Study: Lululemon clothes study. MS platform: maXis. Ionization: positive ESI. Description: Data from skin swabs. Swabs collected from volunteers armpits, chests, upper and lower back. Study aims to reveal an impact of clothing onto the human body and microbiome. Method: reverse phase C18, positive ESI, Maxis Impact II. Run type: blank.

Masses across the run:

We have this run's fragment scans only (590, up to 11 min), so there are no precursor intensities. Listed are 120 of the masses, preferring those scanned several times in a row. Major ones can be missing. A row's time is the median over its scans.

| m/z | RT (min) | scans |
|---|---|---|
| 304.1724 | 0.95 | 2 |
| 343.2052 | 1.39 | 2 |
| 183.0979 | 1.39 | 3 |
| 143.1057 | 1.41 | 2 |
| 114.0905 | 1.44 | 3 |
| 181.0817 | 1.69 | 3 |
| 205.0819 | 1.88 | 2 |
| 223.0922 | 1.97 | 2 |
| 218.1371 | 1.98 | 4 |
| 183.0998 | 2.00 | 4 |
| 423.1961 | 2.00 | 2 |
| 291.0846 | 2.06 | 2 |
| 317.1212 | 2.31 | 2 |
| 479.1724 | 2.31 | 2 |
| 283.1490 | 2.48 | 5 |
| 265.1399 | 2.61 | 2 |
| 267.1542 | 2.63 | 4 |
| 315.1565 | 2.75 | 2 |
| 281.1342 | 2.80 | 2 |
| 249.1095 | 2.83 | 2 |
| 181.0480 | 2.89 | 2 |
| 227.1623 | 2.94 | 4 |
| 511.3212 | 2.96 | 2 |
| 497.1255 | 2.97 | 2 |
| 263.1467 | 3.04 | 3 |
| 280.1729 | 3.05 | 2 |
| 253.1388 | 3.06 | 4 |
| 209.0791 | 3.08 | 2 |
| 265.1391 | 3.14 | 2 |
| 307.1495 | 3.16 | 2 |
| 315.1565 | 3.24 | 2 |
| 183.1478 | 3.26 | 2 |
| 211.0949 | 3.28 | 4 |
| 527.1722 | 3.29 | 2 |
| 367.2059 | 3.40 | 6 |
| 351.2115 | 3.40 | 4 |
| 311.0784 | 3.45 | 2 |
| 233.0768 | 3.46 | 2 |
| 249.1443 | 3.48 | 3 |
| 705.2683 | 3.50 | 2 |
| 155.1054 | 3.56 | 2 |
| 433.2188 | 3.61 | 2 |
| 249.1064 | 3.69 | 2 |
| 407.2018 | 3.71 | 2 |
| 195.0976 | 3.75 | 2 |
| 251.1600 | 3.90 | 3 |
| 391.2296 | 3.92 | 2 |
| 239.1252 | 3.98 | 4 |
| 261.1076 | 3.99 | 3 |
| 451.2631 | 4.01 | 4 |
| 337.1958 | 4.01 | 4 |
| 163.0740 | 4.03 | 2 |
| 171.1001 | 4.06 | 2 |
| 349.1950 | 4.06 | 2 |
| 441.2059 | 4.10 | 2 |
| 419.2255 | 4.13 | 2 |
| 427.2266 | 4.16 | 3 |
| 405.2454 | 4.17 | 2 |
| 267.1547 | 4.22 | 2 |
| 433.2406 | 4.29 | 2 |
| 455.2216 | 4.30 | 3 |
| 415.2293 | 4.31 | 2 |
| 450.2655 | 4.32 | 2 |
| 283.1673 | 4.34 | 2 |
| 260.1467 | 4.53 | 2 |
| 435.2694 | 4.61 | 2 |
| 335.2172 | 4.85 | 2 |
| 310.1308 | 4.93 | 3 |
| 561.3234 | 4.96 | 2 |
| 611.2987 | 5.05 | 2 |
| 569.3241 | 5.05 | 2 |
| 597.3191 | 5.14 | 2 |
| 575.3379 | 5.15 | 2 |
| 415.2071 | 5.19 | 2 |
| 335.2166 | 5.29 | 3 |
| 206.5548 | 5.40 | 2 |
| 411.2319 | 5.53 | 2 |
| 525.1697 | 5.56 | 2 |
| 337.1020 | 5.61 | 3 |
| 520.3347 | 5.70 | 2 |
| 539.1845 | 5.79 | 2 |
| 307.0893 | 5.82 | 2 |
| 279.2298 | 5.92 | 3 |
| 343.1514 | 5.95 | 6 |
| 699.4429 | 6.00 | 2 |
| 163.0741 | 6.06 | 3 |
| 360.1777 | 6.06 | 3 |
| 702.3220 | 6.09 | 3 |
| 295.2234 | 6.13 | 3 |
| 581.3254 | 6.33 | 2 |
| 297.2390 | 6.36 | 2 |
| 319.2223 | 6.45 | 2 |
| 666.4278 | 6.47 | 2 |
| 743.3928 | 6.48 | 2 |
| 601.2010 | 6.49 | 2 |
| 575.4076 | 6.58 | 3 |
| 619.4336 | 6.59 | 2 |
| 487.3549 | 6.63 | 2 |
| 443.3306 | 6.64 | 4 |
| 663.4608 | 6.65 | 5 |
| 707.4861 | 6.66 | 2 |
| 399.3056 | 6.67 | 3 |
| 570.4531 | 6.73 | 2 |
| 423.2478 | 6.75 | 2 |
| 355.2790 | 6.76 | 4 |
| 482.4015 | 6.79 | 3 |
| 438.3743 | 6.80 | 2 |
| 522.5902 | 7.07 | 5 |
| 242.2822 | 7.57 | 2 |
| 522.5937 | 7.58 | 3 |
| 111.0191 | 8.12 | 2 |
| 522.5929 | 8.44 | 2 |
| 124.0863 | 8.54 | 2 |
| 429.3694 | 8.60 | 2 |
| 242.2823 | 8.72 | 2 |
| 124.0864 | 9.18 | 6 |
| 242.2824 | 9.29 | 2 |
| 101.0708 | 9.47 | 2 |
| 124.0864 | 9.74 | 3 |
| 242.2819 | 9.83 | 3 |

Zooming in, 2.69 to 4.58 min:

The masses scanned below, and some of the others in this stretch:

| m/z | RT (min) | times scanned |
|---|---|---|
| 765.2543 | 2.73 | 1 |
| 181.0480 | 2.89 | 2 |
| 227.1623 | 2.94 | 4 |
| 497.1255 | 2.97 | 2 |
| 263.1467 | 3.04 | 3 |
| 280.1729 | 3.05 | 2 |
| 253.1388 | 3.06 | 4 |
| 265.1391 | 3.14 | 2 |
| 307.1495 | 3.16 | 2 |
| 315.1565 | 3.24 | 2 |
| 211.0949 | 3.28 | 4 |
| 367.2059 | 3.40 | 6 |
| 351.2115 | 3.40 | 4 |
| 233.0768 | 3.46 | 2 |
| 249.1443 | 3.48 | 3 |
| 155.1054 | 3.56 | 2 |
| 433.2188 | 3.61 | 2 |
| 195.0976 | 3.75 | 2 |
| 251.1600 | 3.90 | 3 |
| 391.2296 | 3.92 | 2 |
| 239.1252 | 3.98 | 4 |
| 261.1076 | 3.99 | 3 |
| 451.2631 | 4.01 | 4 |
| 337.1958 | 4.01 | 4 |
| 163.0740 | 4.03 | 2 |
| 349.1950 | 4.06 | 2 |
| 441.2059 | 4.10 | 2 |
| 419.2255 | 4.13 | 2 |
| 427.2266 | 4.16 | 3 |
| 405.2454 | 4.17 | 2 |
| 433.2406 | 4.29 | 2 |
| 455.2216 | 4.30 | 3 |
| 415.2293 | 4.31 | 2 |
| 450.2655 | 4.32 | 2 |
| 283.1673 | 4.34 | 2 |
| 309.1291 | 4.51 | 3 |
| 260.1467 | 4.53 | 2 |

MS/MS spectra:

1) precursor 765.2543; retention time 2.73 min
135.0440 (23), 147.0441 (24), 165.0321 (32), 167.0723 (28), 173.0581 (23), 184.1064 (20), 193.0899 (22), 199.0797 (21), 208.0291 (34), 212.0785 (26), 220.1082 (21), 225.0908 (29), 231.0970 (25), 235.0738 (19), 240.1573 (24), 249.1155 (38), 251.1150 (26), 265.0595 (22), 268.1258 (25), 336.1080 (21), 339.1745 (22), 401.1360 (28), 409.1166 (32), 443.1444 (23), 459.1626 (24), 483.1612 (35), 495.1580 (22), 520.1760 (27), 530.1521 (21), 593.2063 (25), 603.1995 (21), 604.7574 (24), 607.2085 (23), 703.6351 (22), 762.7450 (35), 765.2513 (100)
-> Tentative composition C34H46NaO18+. A better scan would help confirm this. (p = 0.78).
Fragment ions: 135.0440 C8H7O2+; 147.0441 C9H7O2+; 167.0723 C9H11O3+; 199.0797 C6H15O7+; 231.0970 C12H16NaO3+; 251.1150 C10H19O7+; 443.1444 C16H27O14+; 603.1995 C28H36NaO13+; 765.2513 C34H46NaO18+ precursor

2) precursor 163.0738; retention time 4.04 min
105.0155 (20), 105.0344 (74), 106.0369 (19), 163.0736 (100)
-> Tentative composition C10H11O2+. Possibly formed in the source. (p = 0.54).
Fragment ions: 105.0344 C7H5O+; 163.0736 C10H11O2+ precursor

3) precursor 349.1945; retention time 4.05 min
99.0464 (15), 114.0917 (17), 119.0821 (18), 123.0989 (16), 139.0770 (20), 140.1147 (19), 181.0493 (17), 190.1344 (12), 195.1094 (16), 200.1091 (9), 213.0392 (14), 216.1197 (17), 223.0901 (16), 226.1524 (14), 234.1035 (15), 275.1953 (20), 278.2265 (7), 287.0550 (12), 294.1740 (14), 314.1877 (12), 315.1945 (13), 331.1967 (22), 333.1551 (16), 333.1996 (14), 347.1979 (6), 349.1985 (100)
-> Tentative composition C18H30NaO5+. This ion alone may not settle the call.

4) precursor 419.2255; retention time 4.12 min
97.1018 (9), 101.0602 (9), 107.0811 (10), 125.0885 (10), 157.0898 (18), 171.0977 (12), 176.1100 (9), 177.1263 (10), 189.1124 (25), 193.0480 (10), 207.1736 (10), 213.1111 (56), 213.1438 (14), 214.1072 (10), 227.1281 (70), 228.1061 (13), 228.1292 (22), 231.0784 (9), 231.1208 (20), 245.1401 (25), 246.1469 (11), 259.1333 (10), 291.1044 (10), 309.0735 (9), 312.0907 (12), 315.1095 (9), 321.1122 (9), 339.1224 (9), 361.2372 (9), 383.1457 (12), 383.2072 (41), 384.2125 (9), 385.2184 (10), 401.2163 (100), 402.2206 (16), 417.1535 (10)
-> Tentative composition C20H35O9+.
Fragment ions: 97.1018 C7H13+; 101.0602 C5H9O2+; 177.1263 C12H17O+; 189.1124 C9H17O4+; 193.0480 C10H9O4+; 207.1736 C14H23O+; 213.1111 C11H17O4+; 227.1281 C12H19O4+; 231.1208 C11H19O5+; 245.1401 C12H21O5+; 291.1044 C12H19O8+; 383.2072 C20H31O7+; 401.2163 C20H33O8+

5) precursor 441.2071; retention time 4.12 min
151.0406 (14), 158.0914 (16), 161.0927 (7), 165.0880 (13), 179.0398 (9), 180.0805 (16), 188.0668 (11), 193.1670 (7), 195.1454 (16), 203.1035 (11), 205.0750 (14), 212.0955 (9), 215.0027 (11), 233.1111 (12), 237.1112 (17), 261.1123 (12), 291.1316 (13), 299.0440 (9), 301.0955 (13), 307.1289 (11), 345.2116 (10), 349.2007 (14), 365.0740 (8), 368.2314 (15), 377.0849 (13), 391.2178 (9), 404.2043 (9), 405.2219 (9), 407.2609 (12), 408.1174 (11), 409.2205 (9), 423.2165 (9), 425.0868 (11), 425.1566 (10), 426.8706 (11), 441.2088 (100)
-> Tentative composition C20H34NaO9+. This ion alone may not settle the call.

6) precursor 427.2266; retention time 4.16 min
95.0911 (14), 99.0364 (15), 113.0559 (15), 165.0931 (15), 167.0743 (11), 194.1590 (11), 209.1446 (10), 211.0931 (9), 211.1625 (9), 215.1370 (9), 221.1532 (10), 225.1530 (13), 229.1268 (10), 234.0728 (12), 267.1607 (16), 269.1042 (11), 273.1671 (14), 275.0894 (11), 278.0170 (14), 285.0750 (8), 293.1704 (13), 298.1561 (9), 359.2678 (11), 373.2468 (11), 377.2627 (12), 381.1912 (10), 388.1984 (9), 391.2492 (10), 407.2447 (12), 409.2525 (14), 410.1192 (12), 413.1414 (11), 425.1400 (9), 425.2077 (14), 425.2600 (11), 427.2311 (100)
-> The ion is C20H36NaO8+. This ion alone may not settle the call. Much of the strong signal is not assigned to this ion.

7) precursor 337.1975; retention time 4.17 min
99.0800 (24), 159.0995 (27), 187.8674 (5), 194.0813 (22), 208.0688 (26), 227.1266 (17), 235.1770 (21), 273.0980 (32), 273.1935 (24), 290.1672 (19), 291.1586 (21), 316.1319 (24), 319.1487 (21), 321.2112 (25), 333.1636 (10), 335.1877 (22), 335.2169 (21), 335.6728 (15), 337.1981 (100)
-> Tentative composition C15H25N6O3+. A better scan would help confirm this.

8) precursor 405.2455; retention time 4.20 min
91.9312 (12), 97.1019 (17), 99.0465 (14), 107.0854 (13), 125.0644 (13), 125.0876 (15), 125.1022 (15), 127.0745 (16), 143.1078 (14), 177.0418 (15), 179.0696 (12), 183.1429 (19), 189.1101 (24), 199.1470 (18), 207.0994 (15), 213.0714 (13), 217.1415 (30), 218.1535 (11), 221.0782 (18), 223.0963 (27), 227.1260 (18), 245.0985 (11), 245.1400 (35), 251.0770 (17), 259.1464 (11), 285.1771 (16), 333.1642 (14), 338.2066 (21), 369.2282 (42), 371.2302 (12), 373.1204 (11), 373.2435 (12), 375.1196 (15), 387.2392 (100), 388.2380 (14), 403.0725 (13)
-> Tentative composition C20H37O8+.
Fragment ions: 97.1019 C7H13+; 107.0854 C8H11+; 127.0745 C7H11O2+; 143.1078 C8H15O2+; 179.0696 C10H11O3+; 189.1101 C9H17O4+; 199.1470 C15H19+; 207.0994 C12H15O3+; 217.1415 C11H21O4+; 227.1260 C12H19O4+; 245.1400 C12H21O5+; 251.0770 C9H15O8+; 369.2282 C20H33O6+; 387.2392 C20H35O7+

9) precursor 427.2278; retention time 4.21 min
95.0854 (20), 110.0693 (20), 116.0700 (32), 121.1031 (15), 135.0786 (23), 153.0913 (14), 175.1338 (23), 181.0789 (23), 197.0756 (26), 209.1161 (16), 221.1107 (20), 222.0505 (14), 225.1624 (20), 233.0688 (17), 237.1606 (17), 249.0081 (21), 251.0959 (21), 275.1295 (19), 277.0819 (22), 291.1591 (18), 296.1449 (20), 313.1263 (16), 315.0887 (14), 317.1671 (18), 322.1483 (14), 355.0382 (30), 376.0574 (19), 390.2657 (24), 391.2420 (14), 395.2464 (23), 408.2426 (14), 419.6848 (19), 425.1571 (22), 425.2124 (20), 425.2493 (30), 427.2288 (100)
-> Tentative composition C21H34F2NaO5+. This ion alone may not settle the call.

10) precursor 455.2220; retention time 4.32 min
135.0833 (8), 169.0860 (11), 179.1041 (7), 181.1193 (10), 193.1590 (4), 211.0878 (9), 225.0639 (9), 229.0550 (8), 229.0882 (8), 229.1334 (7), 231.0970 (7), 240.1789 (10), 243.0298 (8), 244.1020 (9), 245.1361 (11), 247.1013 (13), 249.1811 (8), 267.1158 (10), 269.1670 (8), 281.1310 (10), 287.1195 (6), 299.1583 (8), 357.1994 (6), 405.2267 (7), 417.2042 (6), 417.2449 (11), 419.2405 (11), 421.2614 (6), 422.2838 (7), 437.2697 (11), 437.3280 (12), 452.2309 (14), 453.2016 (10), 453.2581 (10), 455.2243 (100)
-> Tentative composition C21H36NaO9+. This ion alone may not settle the call.

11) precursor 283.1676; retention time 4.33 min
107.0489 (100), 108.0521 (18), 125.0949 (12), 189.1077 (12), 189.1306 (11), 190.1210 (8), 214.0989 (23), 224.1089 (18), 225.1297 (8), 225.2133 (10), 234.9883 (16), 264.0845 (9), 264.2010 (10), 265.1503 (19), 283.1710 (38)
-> C19H23O2+; most likely C19H22O2 as [M+H]+. No structure assigned. A better scan would help confirm this. (p = 0.74).
Fragment ions: 107.0489 C7H7O+; 125.0949 C8H13O+; 225.1297 C16H17O+; 283.1710 C19H23O2+ precursor

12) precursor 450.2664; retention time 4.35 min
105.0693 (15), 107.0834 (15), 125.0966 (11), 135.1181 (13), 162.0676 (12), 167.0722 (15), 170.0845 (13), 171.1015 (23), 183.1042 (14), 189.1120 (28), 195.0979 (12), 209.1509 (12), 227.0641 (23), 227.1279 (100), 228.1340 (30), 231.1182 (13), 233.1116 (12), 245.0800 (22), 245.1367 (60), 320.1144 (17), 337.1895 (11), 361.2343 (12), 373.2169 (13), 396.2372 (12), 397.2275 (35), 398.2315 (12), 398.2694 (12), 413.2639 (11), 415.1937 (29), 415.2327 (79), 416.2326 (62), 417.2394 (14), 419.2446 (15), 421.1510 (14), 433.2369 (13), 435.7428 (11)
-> The ion is C21H40NO9+. (p = 0.96). Likely class: Glycerolipids. A better scan would help confirm this.
Fragment ions: 105.0693 C8H9+; 125.0966 C8H13O+; 135.1181 C10H15+; 167.0722 C9H11O3+; 171.1015 C9H15O3+; 189.1120 C9H17O4+; 227.1279 C12H19O4+; 231.1182 C18H15+; 245.0800 C14H13O4+; 245.1367 C12H21O5+; 396.2372 C21H34NO6+; 415.2327 C21H35O8+; 416.2326 C20H34NO8+

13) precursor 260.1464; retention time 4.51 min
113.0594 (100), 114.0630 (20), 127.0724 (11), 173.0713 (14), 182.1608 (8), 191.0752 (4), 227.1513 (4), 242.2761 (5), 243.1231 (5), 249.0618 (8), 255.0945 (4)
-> Tentative composition C12H22NO5+. A better scan would help confirm this. (p = 0.84).
Fragment ions: 113.0594 C6H9O2+; 243.1231 C12H19O5+

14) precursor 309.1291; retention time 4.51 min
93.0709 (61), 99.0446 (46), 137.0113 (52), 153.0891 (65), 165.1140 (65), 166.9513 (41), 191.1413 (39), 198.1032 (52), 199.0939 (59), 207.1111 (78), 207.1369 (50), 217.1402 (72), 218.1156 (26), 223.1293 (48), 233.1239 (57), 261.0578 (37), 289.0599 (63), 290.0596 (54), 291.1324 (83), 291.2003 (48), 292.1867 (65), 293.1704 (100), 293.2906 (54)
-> Tentative composition C14H22NaO6+. This ion alone may not settle the call.

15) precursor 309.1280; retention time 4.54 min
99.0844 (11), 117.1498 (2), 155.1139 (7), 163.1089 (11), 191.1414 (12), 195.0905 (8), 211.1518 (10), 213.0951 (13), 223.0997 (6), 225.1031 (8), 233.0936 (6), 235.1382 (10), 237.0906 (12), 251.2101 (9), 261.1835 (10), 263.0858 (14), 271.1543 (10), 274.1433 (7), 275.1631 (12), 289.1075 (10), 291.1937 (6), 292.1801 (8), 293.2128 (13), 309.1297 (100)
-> Tentative composition C14H22NaO6+. This ion alone may not settle the call.

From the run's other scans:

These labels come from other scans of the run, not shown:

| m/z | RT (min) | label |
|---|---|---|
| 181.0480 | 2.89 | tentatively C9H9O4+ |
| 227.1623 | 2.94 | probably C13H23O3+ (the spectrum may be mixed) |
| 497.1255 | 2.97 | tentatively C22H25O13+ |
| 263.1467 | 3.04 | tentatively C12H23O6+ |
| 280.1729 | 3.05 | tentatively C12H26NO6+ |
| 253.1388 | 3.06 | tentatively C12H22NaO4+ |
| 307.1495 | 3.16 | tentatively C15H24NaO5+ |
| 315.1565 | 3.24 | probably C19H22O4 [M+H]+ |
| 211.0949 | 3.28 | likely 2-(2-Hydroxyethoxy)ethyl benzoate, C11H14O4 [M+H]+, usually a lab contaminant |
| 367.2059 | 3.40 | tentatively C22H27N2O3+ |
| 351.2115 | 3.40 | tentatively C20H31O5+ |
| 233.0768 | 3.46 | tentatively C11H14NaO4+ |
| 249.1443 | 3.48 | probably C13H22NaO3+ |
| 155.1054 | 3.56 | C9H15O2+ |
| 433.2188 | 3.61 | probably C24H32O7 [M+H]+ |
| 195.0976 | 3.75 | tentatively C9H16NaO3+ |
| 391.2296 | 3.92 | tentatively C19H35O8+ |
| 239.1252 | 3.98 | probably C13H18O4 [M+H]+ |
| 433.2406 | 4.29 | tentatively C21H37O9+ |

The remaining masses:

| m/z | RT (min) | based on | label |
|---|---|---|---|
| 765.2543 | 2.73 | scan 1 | tentatively C34H46NaO18+ |
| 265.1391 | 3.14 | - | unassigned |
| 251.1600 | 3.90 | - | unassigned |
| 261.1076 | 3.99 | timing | probably [M+Na]+ of the molecule that gives 239.1252 (C13H18O4) |
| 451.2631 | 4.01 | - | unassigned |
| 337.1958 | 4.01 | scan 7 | tentatively C15H25N6O3+ |
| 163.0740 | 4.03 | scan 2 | tentatively C10H11O2+ |
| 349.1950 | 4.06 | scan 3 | tentatively C18H30NaO5+ |
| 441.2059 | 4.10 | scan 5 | tentatively C20H34NaO9+ |
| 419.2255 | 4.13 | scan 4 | tentatively C20H35O9+ |
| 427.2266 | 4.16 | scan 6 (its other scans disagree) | probably C20H36NaO8+ (the spectrum may be mixed) |
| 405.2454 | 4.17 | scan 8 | tentatively C20H37O8+ |
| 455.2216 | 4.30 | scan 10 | tentatively C21H36NaO9+ |
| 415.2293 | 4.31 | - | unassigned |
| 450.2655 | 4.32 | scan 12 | probably C21H40NO9+ |
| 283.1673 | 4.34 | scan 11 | probably C19H22O2 [M+H]+ |
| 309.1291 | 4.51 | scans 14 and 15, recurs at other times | tentatively C14H22NaO6+ (perhaps background, or a peak's tail) |
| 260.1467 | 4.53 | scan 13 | tentatively C12H22NO5+ |

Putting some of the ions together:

- At 3.98 min, 2 masses probably come from one molecule, C13H18O4: 239.1252 [M+H]+ and 261.1076 [M+Na]+.